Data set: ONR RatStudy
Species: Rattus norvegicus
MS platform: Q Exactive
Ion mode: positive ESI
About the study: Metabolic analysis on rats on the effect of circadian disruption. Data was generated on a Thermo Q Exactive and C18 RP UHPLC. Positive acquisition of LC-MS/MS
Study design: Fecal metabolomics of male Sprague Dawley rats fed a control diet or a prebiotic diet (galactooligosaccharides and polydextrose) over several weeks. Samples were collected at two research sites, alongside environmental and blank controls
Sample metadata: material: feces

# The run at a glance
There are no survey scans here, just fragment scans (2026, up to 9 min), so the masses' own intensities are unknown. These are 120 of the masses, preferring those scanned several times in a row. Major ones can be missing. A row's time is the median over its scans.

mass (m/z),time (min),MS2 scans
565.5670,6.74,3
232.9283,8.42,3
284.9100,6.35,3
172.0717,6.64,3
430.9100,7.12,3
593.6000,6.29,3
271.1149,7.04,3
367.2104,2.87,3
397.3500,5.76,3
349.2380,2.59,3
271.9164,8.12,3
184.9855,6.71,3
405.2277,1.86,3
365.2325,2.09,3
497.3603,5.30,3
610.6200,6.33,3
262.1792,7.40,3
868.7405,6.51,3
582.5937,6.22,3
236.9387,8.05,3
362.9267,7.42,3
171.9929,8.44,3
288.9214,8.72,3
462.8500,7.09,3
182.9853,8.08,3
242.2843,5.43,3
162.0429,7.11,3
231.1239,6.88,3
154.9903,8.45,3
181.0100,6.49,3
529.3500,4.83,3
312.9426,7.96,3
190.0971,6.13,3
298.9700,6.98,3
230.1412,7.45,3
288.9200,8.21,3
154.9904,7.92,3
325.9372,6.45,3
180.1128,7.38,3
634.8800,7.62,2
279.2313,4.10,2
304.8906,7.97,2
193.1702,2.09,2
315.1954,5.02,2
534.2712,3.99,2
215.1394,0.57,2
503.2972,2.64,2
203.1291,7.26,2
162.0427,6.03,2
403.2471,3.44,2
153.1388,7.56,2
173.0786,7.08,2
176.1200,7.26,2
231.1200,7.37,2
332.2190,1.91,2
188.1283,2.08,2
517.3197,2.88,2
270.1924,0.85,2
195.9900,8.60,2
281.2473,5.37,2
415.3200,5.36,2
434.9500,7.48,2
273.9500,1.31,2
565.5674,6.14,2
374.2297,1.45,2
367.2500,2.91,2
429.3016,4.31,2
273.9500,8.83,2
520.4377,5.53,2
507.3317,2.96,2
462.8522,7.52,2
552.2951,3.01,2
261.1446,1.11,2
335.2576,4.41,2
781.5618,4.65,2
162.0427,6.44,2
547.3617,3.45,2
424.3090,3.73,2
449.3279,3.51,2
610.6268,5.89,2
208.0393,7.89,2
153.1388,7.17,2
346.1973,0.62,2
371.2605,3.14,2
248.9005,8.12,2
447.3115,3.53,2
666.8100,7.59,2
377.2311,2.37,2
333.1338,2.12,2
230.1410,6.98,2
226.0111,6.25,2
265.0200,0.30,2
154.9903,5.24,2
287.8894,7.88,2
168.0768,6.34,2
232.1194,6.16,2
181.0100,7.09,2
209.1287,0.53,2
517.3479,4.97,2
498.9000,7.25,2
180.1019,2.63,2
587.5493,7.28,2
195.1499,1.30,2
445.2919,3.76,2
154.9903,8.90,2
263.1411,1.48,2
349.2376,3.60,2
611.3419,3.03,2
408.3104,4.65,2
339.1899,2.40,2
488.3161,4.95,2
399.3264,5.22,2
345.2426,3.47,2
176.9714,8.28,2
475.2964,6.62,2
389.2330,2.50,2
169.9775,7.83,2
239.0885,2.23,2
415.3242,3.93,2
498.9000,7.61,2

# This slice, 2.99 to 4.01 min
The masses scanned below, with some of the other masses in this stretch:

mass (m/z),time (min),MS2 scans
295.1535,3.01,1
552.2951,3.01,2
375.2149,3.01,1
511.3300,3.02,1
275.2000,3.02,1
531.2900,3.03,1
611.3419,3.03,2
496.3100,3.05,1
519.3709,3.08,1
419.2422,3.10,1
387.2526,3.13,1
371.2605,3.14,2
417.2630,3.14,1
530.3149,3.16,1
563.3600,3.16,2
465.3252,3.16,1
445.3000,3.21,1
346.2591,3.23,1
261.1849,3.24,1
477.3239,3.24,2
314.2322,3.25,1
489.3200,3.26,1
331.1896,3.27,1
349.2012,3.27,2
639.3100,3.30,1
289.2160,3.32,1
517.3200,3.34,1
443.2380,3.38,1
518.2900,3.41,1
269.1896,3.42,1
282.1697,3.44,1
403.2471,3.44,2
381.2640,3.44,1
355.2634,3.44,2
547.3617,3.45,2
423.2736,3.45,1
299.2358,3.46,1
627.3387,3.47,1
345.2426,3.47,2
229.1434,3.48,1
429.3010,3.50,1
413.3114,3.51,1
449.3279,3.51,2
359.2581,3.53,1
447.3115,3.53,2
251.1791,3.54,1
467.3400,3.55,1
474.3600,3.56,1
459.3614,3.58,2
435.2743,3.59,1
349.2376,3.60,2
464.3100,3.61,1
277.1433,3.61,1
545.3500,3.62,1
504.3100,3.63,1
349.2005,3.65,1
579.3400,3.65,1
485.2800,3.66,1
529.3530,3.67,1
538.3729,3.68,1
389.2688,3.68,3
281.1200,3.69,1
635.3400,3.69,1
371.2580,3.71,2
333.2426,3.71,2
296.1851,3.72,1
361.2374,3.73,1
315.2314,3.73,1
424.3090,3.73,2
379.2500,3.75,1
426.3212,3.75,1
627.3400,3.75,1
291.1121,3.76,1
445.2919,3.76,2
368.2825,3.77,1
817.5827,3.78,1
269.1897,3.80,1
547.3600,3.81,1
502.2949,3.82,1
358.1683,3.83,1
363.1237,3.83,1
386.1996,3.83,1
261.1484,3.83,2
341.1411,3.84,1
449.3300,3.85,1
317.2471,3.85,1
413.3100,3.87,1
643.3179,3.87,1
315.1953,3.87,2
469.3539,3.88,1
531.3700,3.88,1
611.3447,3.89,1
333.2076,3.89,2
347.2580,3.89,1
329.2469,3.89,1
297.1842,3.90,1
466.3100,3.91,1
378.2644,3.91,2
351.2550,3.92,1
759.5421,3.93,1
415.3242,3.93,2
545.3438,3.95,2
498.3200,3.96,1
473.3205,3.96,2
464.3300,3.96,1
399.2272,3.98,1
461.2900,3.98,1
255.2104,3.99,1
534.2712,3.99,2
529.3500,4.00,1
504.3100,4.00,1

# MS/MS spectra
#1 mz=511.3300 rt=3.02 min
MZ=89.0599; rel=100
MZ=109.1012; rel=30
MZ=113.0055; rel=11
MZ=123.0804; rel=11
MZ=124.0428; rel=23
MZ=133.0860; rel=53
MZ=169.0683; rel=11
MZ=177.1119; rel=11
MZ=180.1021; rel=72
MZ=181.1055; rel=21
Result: Low-mass fragments fit 109.1012 C8H13+, 89.0599 C4H9O2+. No confident formula. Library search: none.

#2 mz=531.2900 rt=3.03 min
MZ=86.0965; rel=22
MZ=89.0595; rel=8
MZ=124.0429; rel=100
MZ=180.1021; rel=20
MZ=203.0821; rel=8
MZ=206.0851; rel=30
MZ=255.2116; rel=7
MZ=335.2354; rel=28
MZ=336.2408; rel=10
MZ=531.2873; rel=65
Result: Low-mass fragments fit 89.0595 C4H9O2+, 86.0965 C5H12N+. No confident formula. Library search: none.

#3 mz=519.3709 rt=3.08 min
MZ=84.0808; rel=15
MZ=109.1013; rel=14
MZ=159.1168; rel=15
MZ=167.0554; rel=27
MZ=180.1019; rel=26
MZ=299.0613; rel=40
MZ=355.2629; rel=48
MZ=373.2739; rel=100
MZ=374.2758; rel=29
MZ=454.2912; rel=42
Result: Low-mass fragments fit 159.1168 C12H15+, 109.1013 C8H13+, 84.0808 C5H10N+. No confident formula. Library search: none.

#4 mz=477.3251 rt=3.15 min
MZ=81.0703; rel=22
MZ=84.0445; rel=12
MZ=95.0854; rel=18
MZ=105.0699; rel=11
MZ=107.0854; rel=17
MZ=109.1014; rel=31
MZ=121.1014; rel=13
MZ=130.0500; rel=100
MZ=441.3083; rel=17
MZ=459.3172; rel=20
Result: Low-mass fragments fit 130.0500 C5H8NO3+, 121.1014 C9H13+, 109.1014 C8H13+, 107.0854 C8H11+, 105.0699 C8H9+, 95.0854 C7H11+, 84.0445 C4H6NO+, 81.0703 C6H9+. No confident formula. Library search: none.

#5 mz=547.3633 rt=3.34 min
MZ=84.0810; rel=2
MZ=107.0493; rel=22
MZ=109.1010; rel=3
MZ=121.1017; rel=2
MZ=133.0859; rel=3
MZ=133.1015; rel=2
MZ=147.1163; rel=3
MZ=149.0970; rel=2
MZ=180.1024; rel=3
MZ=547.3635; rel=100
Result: Low-mass fragments fit 149.0970 C10H13O+, 147.1163 C11H15+, 133.1015 C10H13+, 121.1017 C9H13+, 109.1010 C8H13+, 84.0810 C5H10N+. No confident formula. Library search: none.

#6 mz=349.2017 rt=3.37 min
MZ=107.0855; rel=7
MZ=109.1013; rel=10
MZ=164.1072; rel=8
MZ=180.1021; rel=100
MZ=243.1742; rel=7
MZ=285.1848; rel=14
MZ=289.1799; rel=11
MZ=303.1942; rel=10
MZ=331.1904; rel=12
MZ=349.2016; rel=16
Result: Likely formula C20H28O5 ([M+H]+, ion C20H29O5+). Some main peaks are unassigned, so the spectrum may be mixed.

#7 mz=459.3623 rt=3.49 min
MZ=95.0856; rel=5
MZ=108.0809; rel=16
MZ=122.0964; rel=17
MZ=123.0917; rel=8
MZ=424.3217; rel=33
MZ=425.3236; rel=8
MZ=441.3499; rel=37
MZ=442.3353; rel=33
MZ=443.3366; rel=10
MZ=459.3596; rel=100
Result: Likely formula C28H46N2O3 ([M+H]+, ion C28H47N2O3+). (p = 0.78).
Assigned peaks: 95.0856 = C7H11+; 108.0809 = C7H10N+; 122.0964 = C8H12N+; 123.0917 = C7H11N2+; 424.3217 = C28H42NO2+ (H2O + NH3 lost); 441.3499 = C28H45N2O2+ (H2O lost); 459.3596 = C28H47N2O3+ (precursor)

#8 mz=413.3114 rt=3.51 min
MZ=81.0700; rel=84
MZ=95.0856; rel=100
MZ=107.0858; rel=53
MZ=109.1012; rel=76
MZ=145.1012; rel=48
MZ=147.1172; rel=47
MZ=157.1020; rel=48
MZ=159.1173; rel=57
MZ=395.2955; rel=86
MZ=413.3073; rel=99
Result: Low-mass fragments fit 159.1173 C12H15+, 157.1020 C12H13+, 147.1172 C11H15+, 145.1012 C11H13+, 109.1012 C8H13+, 107.0858 C8H11+, 95.0856 C7H11+, 81.0700 C6H9+. No confident formula. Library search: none.

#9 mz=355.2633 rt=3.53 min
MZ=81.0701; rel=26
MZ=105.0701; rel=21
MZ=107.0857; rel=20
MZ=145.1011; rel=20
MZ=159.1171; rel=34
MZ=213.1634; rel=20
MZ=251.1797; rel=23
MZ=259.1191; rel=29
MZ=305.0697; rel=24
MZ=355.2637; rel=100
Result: Tentative composition C24H35O2+. (p = 0.76).
Assigned peaks: 81.0701 = C6H9+; 105.0701 = C8H9+; 107.0857 = C8H11+; 145.1011 = C11H13+; 159.1171 = C12H15+; 213.1634 = C16H21+; 251.1797 = C19H23+; 355.2637 = C24H35O2+ (precursor)

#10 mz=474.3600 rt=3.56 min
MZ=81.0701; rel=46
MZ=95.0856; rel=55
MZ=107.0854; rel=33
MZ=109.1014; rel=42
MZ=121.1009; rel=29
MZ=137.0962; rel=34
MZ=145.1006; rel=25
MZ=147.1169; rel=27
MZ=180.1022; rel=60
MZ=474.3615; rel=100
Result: Tentative composition C29H48NO4+. (p = 0.53).
Assigned peaks: 81.0701 = C6H9+; 95.0856 = C7H11+; 107.0854 = C8H11+; 109.1014 = C8H13+; 121.1009 = C9H13+; 137.0962 = C9H13O+; 145.1006 = C11H13+; 147.1169 = C11H15+; 180.1022 = C10H14NO2+; 474.3615 = C29H48NO4+ (precursor)

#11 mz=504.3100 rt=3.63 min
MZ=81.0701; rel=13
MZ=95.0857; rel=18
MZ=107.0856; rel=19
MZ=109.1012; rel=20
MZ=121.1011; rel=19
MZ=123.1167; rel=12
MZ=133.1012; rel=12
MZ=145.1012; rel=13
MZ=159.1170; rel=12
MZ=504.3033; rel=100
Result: Low-mass fragments fit 159.1170 C12H15+, 145.1012 C11H13+, 133.1012 C10H13+, 123.1167 C9H15+, 121.1011 C9H13+, 109.1012 C8H13+, 107.0856 C8H11+, 95.0857 C7H11+, 81.0701 C6H9+. Tentative formulas, best first: C25H47NO7P+ 0.20; C32H42NO4+ 0.14. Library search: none.

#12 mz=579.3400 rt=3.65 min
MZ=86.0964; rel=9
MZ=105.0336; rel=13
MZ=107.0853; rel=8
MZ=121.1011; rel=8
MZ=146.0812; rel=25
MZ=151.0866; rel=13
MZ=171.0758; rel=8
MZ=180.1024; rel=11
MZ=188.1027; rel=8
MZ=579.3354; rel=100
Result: Low-mass fragments fit 146.0812 C6H12NO3+, 121.1011 C9H13+, 107.0853 C8H11+, 86.0964 C5H12N+. No confident formula. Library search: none.

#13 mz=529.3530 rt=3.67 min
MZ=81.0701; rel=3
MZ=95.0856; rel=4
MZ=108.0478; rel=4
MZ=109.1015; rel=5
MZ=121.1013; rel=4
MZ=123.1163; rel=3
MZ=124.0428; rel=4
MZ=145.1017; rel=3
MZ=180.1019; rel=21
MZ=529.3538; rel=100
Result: Low-mass fragments fit 145.1017 C11H13+, 123.1163 C9H15+, 121.1013 C9H13+, 109.1015 C8H13+, 95.0856 C7H11+, 81.0701 C6H9+. No confident formula. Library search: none.

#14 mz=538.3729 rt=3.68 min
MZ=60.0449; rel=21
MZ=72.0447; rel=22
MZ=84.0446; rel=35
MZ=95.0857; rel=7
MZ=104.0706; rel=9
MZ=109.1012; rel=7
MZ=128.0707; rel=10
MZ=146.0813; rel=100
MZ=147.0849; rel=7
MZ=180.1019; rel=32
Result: Low-mass fragments fit 146.0813 C6H12NO3+, 109.1012 C8H13+, 104.0706 C4H10NO2+, 95.0857 C7H11+, 84.0446 C4H6NO+, 72.0447 C3H6NO+, 60.0449 C2H6NO+. Tentative formulas, best first: C30H52NO7+ 0.45. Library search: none.

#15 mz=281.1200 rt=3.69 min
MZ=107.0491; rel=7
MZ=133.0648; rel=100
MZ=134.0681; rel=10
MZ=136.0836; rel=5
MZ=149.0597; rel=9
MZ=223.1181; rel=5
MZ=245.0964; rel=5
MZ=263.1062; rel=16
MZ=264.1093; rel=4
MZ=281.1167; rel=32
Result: Tentative formulas, best first: C15H21O3S+ 0.17. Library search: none.

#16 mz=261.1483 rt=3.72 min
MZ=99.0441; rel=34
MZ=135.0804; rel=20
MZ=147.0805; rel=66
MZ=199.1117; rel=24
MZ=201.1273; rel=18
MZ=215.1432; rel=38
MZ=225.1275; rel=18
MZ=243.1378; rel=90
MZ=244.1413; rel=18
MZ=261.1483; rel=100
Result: The ion is C16H21O3+. (p = 1.00).
Assigned peaks: 99.0441 = C5H7O2+; 135.0804 = C9H11O+; 147.0805 = C10H11O+; 199.1117 = C14H15O+ (C2H6O2 lost); 201.1273 = C14H17O+ (C2H4O2 lost); 215.1432 = C15H19O+ (CH2O2 lost); 225.1275 = C16H17O+ (2 H2O lost); 243.1378 = C16H19O2+ (H2O lost); 261.1483 = C16H21O3+ (precursor)

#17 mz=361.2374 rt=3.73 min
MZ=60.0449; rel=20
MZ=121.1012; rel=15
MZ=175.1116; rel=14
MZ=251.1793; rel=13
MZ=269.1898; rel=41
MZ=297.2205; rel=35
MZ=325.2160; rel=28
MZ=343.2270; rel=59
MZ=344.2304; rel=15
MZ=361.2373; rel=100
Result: The ion is C22H33O4+. (p = 1.00).
Assigned peaks: 121.1012 = C9H13+; 175.1116 = C12H15O+; 251.1793 = C19H23+; 269.1898 = C19H25O+ (C3H8O3 lost); 297.2205 = C21H29O+ (CH2O2 + H2O lost); 325.2160 = C22H29O2+ (2 H2O lost); 343.2270 = C22H31O3+ (H2O lost); 361.2373 = C22H33O4+ (precursor)
Possible structures for C22H32O4 [M+H]+ (probability): CC(C(=O)O)C1CCC2C3CCC4CC5CCC4(C)C3(O5)C(=O)CC12C 0.12; CC1C(=O)OC2CC3C4CC(=O)C5CC(O)CCC5(C)C4CCC3(C)C21 (in silico) 0.06; CC1C(=O)OC2C(O)C3C4CCC5CC6OC6CC5(C)C4CCC3(C)C12 0.04; other 0.78

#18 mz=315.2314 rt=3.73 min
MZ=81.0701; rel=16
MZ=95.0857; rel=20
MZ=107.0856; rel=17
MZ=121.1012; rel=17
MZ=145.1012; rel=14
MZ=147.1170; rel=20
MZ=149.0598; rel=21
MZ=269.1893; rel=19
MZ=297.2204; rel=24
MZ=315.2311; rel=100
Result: The ion is C21H31O2+. (p = 1.00). Class: Steroids and steroid derivatives.
Assigned peaks: 81.0701 = C6H9+; 95.0857 = C7H11+; 107.0856 = C8H11+; 121.1012 = C9H13+; 145.1012 = C11H13+; 147.1170 = C11H15+; 149.0598 = C9H9O2+; 269.1893 = C19H25O+ (C2H6O lost); 297.2204 = C21H29O+ (H2O lost); 315.2311 = C21H31O2+ (precursor)

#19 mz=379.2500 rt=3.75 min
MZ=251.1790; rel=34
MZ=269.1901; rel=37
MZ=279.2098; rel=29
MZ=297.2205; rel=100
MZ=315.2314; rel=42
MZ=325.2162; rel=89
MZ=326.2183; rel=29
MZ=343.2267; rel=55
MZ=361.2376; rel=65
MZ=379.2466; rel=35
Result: Likely formula C22H34O5 ([M+H]+, ion C22H35O5+). (p = 0.96).
Assigned peaks: 251.1790 = C19H23+; 269.1901 = C19H25O+; 279.2098 = C21H27+; 297.2205 = C21H29O+; 315.2314 = C21H31O2+ (CH2O2 + H2O lost); 325.2162 = C22H29O2+ (3 H2O lost); 343.2267 = C22H31O3+ (2 H2O lost); 361.2376 = C22H33O4+ (H2O lost); 379.2466 = C22H35O5+ (precursor)

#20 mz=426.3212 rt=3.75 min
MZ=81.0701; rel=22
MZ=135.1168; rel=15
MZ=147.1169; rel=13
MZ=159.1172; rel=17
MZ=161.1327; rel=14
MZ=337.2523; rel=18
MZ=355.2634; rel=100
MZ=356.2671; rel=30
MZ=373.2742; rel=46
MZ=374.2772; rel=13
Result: cholic acid, CC(CCC(=O)O)C1CCC2C3C(O)CC4CC(O)CCC4(C)C3CC(O)C12C or a close isomer (C24H40O5, [M+NH4]+). (p = 0.97).
Assigned peaks: 81.0701 = C6H9+; 135.1168 = C10H15+; 147.1169 = C11H15+; 159.1172 = C12H15+; 161.1327 = C12H17+; 337.2523 = C24H33O+; 355.2634 = C24H35O2+; 373.2742 = C24H37O3+ (2 H2O + NH3 lost)
Possible structures for C24H40O5 [M+NH4]+ (probability): cholic acid, CC(CCC(=O)O)C1CCC2C3C(O)CC4CC(O)CCC4(C)C3CC(O)C12C 0.44; Muricholic acid, CC(CCC(=O)O)C1CCC2C3C(O)C(O)C4CC(O)CCC4(C)C3CCC12C 0.10; CC(CCC(=O)O)C1C(O)CC2C3C(O)CC4CCCCC4(C)C3CC(O)C21C 0.07; CC(CCC(=O)O)C1CC(O)C2C3CCC4CC(O)CCC4(C)C3C(O)CC12C 0.05; 1,3,12-Trihydroxycholan-24-oic acid, CC(CCC(=O)O)C1CCC2C3CCC4CC(O)CC(O)C4(C)C3CC(O)C12C 0.04; other 0.30

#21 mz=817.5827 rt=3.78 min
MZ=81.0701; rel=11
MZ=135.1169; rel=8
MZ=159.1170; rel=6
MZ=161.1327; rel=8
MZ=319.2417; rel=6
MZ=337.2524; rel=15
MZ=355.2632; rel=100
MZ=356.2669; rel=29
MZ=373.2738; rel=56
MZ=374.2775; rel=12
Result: Appears at about the same time as scan 20, and the two masses fit one molecule, C24H40O5, as [M+NH4]+ there and [2M+H]+ here. That would make the ion C48H81O10+.
Assigned peaks: 81.0701 = C6H9+; 135.1169 = C10H15+; 159.1170 = C12H15+; 161.1327 = C12H17+; 319.2417 = C24H31+; 337.2524 = C24H33O+; 355.2632 = C24H35O2+; 373.2738 = C24H37O3+

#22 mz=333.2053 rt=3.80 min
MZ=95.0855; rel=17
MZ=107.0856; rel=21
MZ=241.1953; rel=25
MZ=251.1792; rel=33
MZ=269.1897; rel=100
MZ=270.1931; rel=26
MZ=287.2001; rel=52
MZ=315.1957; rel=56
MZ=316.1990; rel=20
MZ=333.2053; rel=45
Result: The ion is C20H29O4+. (p = 1.00).
Assigned peaks: 95.0855 = C7H11+; 107.0856 = C8H11+; 241.1953 = C18H25+ (C2H4O4 lost); 251.1792 = C19H23+; 269.1897 = C19H25O+ (CH2O2 + H2O lost); 287.2001 = C19H27O2+ (CH2O2 lost); 315.1957 = C20H27O3+ (H2O lost); 333.2053 = C20H29O4+ (precursor)

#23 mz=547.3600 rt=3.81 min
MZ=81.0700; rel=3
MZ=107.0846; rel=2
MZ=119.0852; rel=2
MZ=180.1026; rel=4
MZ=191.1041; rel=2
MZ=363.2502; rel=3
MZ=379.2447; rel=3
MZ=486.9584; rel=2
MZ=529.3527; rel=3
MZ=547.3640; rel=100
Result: Likely formula C30H52O7 ([M+Na]+, ion C30H52NaO7+). This scan alone may not settle the call. (p = 0.80).
Assigned peaks: 81.0700 = C6H9+; 107.0846 = C8H11+; 119.0852 = C9H11+; 191.1041 = C10H16NaO2+; 363.2502 = C20H36NaO4+; 379.2447 = C20H36NaO5+; 529.3527 = C30H50NaO6+ (H2O lost); 547.3640 = C30H52NaO7+ (precursor)

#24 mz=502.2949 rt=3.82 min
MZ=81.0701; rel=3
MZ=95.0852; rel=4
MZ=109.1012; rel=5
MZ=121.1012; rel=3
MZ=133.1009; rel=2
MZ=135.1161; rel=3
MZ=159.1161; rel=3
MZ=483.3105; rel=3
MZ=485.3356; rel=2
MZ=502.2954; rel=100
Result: Likely formula C27H45NO4S ([M+Na]+, ion C27H45NNaO4S+). (p = 0.89). Class: Steroids and steroid derivatives. This ion alone may not settle the call.
Assigned peaks: 81.0701 = C6H9+; 95.0852 = C7H11+; 109.1012 = C8H13+; 121.1012 = C9H13+; 133.1009 = C10H13+; 135.1161 = C10H15+; 159.1161 = C12H15+; 502.2954 = C27H45NNaO4S+ (precursor)

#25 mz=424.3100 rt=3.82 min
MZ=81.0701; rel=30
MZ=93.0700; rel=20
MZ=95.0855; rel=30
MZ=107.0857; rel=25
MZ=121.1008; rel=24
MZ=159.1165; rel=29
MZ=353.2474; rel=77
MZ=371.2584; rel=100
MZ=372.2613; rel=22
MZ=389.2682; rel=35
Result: Low-mass fragments fit 159.1165 C12H15+, 121.1008 C9H13+, 107.0857 C8H11+, 95.0855 C7H11+, 93.0700 C7H9+, 81.0701 C6H9+. No confident formula. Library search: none.

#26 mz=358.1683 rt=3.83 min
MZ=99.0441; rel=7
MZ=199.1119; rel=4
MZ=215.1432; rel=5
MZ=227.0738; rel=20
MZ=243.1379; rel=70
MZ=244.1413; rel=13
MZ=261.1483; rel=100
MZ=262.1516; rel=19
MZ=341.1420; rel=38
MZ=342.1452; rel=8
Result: Likely formula C17H24O5S ([M+NH4]+, ion C17H28NO5S+). (p = 0.97).
Assigned peaks: 99.0441 = C5H7O2+; 199.1119 = C14H15O+; 215.1432 = C15H19O+; 227.0738 = C11H15O3S+; 243.1379 = C16H19O2+; 261.1483 = C16H21O3+; 341.1420 = C17H25O5S+ (NH3 lost)

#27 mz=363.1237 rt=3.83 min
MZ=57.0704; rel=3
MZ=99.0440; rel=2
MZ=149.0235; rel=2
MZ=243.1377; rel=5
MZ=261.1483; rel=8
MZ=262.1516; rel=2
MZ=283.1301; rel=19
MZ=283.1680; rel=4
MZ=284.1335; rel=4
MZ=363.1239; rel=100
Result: Comes out with scan 26, and the two masses fit one molecule, C17H24O5S, as [M+NH4]+ there and [M+Na]+ here. The ion is then C17H24NaO5S+.
Assigned peaks: 57.0704 = C4H9+; 99.0440 = C5H7O2+; 149.0235 = C8H5O3+; 261.1483 = C16H21O3+; 283.1301 = C16H20NaO3+ (CH4O2S lost); 283.1680 = C17H24NaO2+ (SO3 lost); 363.1239 = C17H24NaO5S+ (precursor)

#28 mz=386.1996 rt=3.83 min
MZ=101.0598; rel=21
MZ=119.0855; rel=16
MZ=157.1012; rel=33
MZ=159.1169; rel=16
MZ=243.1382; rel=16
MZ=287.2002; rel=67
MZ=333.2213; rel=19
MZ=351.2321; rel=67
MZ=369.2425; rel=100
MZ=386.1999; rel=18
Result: Low-mass fragments fit 159.1169 C12H15+, 157.1012 C12H13+, 119.0855 C9H11+. No confident formula. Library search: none.

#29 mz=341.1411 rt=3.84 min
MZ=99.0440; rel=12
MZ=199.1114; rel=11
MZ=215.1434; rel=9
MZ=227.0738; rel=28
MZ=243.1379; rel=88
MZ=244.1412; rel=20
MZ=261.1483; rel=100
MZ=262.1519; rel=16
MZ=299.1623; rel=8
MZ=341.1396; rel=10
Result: Comes out with scan 26, and the two masses fit one molecule, C17H24O5S, as [M+NH4]+ there and [M+H]+ here. That would make the ion C17H25O5S+.
Assigned peaks: 99.0440 = C5H7O2+; 199.1114 = C14H15O+; 215.1434 = C15H19O+; 227.0738 = C11H15O3S+; 243.1379 = C16H19O2+; 261.1483 = C16H21O3+ (CH4O2S lost); 341.1396 = C17H25O5S+ (precursor)

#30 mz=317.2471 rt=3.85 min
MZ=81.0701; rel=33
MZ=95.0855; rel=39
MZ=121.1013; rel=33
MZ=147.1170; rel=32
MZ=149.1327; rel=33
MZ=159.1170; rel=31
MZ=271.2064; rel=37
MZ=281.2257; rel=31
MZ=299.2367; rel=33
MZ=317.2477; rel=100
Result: The ion is C21H33O2+. (p = 1.00).
Assigned peaks: 81.0701 = C6H9+; 95.0855 = C7H11+; 121.1013 = C9H13+; 147.1170 = C11H15+; 149.1327 = C11H17+; 159.1170 = C12H15+; 271.2064 = C19H27O+ (C2H6O lost); 281.2257 = C21H29+ (2 H2O lost); 299.2367 = C21H31O+ (H2O lost); 317.2477 = C21H33O2+ (precursor)

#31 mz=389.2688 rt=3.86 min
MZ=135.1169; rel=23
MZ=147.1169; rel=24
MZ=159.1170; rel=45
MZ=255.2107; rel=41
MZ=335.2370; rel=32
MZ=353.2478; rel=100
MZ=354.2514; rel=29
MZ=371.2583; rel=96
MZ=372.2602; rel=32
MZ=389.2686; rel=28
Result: The ion is C24H37O4+. (p = 0.98).
Assigned peaks: 135.1169 = C10H15+; 147.1169 = C11H15+; 159.1170 = C12H15+; 255.2107 = C19H27+; 335.2370 = C24H31O+ (3 H2O lost); 353.2478 = C24H33O2+ (2 H2O lost); 371.2583 = C24H35O3+ (H2O lost); 389.2686 = C24H37O4+ (precursor)

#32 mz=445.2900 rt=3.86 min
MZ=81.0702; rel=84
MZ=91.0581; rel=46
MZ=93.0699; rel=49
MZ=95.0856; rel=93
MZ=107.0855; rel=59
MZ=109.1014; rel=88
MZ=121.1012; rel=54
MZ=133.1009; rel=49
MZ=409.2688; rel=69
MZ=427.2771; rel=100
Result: Mass differences fit 2 H2O to 409.2688. Low-mass fragments fit 133.1009 C10H13+, 121.1012 C9H13+, 109.1014 C8H13+, 107.0855 C8H11+, 95.0856 C7H11+, 93.0699 C7H9+, 81.0702 C6H9+. No confident formula. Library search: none.

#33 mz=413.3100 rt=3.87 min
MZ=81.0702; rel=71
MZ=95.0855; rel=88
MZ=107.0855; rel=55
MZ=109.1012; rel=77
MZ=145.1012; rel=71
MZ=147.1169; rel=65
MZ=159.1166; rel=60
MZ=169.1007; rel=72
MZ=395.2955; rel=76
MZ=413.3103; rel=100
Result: Low-mass fragments fit 159.1166 C12H15+, 147.1169 C11H15+, 145.1012 C11H13+, 109.1012 C8H13+, 107.0855 C8H11+, 95.0855 C7H11+, 81.0702 C6H9+. No confident formula. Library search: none.

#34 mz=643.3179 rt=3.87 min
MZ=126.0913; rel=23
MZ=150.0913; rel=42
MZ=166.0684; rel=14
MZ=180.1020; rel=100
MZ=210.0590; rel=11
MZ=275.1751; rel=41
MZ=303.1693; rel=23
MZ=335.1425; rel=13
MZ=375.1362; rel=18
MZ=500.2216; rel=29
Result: Likely formula C33H46N4O7S ([M+H]+, ion C33H47N4O7S+). (p = 0.88). Class: Tetrapyrroles and derivatives.
Assigned peaks: 126.0913 = C7H12NO+; 150.0913 = C9H12NO+; 166.0684 = C9H12NS+; 180.1020 = C10H14NO2+; 210.0590 = C10H12NO2S+; 275.1751 = C16H23N2O2+; 303.1693 = C17H23N2O3+; 500.2216 = C26H34N3O5S+

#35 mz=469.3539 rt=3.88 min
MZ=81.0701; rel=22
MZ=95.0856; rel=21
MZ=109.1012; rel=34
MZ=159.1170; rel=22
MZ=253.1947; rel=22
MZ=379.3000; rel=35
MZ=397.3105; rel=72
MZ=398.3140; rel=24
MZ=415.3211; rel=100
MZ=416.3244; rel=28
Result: Likely formula C27H48O6 ([M+H]+, ion C27H49O6+). (p = 0.88). Class: Steroids and steroid derivatives.
Assigned peaks: 81.0701 = C6H9+; 95.0856 = C7H11+; 109.1012 = C8H13+; 159.1170 = C12H15+; 253.1947 = C19H25+; 379.3000 = C27H39O+; 397.3105 = C27H41O2+; 415.3211 = C27H43O3+ (3 H2O lost)

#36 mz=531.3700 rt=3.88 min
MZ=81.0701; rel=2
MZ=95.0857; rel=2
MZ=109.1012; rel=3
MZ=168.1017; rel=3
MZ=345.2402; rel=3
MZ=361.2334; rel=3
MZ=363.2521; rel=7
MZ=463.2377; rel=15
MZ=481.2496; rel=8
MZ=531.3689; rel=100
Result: Low-mass fragments fit 109.1012 C8H13+, 95.0857 C7H11+, 81.0701 C6H9+. No confident formula. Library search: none.

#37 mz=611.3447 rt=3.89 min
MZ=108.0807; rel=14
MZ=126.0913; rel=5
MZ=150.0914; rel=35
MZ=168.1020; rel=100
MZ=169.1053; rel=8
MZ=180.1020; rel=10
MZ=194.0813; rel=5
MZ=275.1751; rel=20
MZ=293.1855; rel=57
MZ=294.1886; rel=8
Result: Tentative composition C33H47N4O7+. (p = 0.85). Class: Tetrapyrroles and derivatives.
Assigned peaks: 108.0807 = C7H10N+; 126.0913 = C7H12NO+; 150.0914 = C9H12NO+; 168.1020 = C9H14NO2+; 180.1020 = C10H14NO2+; 194.0813 = C10H12NO3+; 275.1751 = C16H23N2O2+; 293.1855 = C16H25N2O3+

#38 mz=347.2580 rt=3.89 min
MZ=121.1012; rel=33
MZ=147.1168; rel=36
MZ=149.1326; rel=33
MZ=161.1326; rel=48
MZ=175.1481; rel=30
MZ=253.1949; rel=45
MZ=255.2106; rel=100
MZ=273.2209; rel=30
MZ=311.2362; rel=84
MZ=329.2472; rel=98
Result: The ion is C22H35O3+. (p = 1.00).
Assigned peaks: 121.1012 = C9H13+; 147.1168 = C11H15+; 149.1326 = C11H17+; 161.1326 = C12H17+; 175.1481 = C13H19+; 253.1949 = C19H25+; 255.2106 = C19H27+ (C3H8O3 lost); 273.2209 = C19H29O+ (C3H6O2 lost); 311.2362 = C22H31O+ (2 H2O lost); 329.2472 = C22H33O2+ (H2O lost)
Possible structures (probability): CC1C(=O)OC2CC3C4CCC5CC(O)CCC5(C)C4CCC3(C)C21 as [M+H]+ 0.13; Dinordeoxycholic acid, CC(C(=O)O)C1CCC2C3CCC4CC(O)CCC4(C)C3CC(O)C12C as [M+H-H2O]+ 0.06; Bis-nor-chenodeoxycholic-acid, CC(C(=O)O)C1CCC2C3C(O)CC4CC(O)CCC4(C)C3CCC12C as [M+H-H2O]+ 0.04; other 0.77

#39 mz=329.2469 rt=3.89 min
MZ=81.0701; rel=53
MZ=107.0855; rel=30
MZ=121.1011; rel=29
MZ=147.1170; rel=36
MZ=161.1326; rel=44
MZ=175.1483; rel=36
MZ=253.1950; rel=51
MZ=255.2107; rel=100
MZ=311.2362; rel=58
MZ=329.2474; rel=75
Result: The ion is C22H33O2+. (p = 1.00). Class: Steroids and steroid derivatives.
Assigned peaks: 81.0701 = C6H9+; 107.0855 = C8H11+; 121.1011 = C9H13+; 147.1170 = C11H15+; 161.1326 = C12H17+; 175.1483 = C13H19+; 253.1950 = C19H25+ (C3H8O2 lost); 255.2107 = C19H27+ (C3H6O2 lost); 311.2362 = C22H31O+ (H2O lost); 329.2474 = C22H33O2+ (precursor)

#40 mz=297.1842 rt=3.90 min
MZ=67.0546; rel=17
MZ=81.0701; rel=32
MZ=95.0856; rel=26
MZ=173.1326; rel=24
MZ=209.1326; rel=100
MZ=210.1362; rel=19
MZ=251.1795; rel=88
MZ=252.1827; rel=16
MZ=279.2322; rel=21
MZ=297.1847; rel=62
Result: The ion is C20H25O2+. (p = 1.00).
Assigned peaks: 67.0546 = C5H7+; 81.0701 = C6H9+; 95.0856 = C7H11+; 173.1326 = C13H17+; 209.1326 = C16H17+ (C4H8O2 lost); 251.1795 = C19H23+ (CH2O2 lost); 297.1847 = C20H25O2+ (precursor)

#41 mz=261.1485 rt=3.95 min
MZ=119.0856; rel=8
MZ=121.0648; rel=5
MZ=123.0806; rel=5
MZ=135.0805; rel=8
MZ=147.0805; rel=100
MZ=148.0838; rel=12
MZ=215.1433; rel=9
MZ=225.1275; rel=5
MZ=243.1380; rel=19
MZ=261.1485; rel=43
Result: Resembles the [M+H]+ spectrum of 5-Methylmellein (Cc1ccc(O)c2c1CC(C)OC2=O, m/z 193.0859); the precursor differs by +C5H8. Ion C16H21O3+, neutral C16H20O3. Treat the relationship as a lead only.
Assigned peaks: 119.0856 = C9H11+; 123.0806 = C8H11O+; 147.0805 = C10H11O+; 215.1433 = C15H19O+ (CH2O2 lost); 243.1380 = C16H19O2+ (H2O lost); 261.1485 = C16H21O3+ (precursor)

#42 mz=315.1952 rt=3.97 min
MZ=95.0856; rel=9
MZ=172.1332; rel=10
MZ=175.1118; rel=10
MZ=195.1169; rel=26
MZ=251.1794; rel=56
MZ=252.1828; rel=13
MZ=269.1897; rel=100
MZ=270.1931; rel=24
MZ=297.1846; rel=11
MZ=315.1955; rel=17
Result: The ion is C20H27O3+. (p = 1.00).
Assigned peaks: 95.0856 = C7H11+; 175.1118 = C12H15O+; 195.1169 = C15H15+; 251.1794 = C19H23+ (CH2O2 + H2O lost); 269.1897 = C19H25O+ (CH2O2 lost); 297.1846 = C20H25O2+ (H2O lost); 315.1955 = C20H27O3+ (precursor)

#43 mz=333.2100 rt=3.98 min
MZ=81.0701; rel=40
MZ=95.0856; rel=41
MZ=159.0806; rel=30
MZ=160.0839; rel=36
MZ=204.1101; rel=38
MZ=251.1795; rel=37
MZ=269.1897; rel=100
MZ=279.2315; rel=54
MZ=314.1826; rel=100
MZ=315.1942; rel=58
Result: Low-mass fragments fit 95.0856 C7H11+, 81.0701 C6H9+. No confident formula. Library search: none.

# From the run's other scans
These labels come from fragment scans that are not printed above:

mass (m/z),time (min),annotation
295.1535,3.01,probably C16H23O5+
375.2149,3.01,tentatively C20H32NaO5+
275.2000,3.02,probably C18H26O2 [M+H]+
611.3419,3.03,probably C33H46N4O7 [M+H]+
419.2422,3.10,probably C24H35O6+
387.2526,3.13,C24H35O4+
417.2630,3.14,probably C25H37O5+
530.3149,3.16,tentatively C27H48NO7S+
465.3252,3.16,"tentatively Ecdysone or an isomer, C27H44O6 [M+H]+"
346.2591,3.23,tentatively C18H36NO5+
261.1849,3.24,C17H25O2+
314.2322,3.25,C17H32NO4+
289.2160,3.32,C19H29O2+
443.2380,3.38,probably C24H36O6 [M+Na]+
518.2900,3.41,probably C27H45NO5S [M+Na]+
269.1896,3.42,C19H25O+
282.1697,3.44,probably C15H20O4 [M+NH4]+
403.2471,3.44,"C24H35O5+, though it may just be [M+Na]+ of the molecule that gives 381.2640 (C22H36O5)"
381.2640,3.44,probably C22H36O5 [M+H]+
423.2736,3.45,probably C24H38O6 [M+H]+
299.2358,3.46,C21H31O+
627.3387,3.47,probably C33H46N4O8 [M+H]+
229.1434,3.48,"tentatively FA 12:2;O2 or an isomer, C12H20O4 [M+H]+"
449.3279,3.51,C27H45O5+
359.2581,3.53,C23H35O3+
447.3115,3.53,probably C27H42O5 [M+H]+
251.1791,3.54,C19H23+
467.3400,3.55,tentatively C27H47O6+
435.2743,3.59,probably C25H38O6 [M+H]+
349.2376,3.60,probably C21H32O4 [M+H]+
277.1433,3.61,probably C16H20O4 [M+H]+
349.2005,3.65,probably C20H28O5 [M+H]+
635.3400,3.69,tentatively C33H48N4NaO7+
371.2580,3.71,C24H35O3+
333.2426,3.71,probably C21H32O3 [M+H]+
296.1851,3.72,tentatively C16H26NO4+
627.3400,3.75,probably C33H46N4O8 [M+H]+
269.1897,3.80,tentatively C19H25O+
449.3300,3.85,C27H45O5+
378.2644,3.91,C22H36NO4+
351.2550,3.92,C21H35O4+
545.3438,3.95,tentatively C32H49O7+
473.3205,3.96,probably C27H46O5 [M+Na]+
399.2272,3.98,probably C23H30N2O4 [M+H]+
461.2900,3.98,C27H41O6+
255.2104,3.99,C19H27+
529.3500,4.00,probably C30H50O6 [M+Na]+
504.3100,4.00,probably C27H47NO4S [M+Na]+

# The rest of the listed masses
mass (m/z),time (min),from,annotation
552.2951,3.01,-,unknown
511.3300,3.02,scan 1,unknown
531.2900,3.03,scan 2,unknown
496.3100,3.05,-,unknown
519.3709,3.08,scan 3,unknown
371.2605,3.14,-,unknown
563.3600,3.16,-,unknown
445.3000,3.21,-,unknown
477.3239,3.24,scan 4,unknown
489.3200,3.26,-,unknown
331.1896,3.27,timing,probably [M+H-H2O]+ of the molecule that gives 349.2012 (C20H28O5)
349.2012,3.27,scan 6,probably C20H28O5 [M+H]+ (the spectrum may be mixed)
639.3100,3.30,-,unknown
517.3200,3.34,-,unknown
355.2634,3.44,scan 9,tentatively C24H35O2+
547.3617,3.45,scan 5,unknown
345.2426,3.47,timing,probably [M+H-2H2O]+ of the molecule that gives 381.2640 (C22H36O5)
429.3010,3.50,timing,probably [M+H-H2O]+ of the molecule that gives 447.3115 (C27H42O5)
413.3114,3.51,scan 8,unknown
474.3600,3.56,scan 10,tentatively C29H48NO4+
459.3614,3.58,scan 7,probably C28H46N2O3 [M+H]+
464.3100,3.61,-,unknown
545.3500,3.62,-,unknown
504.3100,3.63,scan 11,unknown
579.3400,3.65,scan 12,unknown
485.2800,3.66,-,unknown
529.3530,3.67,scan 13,unknown
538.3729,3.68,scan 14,unknown
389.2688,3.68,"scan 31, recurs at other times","C24H37O4+ (perhaps background, or a peak's tail)"
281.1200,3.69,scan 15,unknown
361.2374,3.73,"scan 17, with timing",probably [M+H-H2O]+ of the molecule that gives 379.2500 (C22H34O5)
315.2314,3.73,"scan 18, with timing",probably [M+H-H2O]+ of the molecule that gives 333.2426 (C21H32O3)
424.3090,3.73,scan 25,unknown
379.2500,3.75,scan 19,probably C22H34O5 [M+H]+
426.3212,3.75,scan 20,"cholic acid or an isomer, C24H40O5 [M+NH4]+"
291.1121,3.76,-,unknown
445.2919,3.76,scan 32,unknown
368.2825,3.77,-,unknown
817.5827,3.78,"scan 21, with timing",probably [2M+H]+ of the molecule that gives 426.3212 (cholic acid or an isomer)
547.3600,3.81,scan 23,probably C30H52O7 [M+Na]+
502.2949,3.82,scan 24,probably C27H45NO4S [M+Na]+
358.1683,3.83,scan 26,probably C17H24O5S [M+NH4]+
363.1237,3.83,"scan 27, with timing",probably [M+Na]+ of the molecule that gives 358.1683 (C17H24O5S)
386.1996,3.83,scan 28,unknown
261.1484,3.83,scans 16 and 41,probably C16H20O3 [M+H]+
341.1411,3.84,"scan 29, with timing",probably [M+H]+ of the molecule that gives 358.1683 (C17H24O5S)
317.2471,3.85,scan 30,C21H33O2+
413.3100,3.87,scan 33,unknown
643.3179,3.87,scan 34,probably C33H46N4O7S [M+H]+
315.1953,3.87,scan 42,C20H27O3+
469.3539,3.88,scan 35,probably C27H48O6 [M+H]+
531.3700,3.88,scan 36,unknown
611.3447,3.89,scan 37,tentatively C33H47N4O7+
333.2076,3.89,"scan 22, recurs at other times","C20H29O4+ (perhaps background, or a peak's tail)"
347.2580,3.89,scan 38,C22H35O3+
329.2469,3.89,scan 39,C22H33O2+
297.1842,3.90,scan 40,C20H25O2+
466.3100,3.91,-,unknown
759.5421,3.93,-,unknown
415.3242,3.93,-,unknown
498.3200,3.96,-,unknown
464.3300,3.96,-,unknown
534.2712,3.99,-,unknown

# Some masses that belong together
- At 3.27 min, 2 masses probably come from one molecule, C20H28O5: 349.2012 [M+H]+ and 331.1896 [M+H-H2O]+.
- At 3.44 min, 2 masses probably come from one molecule, C22H36O5: 381.2640 [M+H]+ and 345.2426 [M+H-2H2O]+.
- At 3.53 min, 2 masses probably come from one molecule, C27H42O5: 447.3115 [M+H]+ and 429.3010 [M+H-H2O]+.
- At 3.71 min, 2 masses probably come from one molecule, C21H32O3: 333.2426 [M+H]+ and 315.2314 [M+H-H2O]+.
- At 3.75 min, 2 masses probably come from one molecule, C22H34O5: 379.2500 [M+H]+ and 361.2374 [M+H-H2O]+.
- At 3.75 min, 2 masses probably come from one molecule, cholic acid or an isomer (C24H40O5): 426.3212 [M+NH4]+ and 817.5827 [2M+H]+.
- At 3.83 min, 3 masses probably come from one molecule, C17H24O5S: 358.1683 [M+NH4]+, 341.1411 [M+H]+ and 363.1237 [M+Na]+.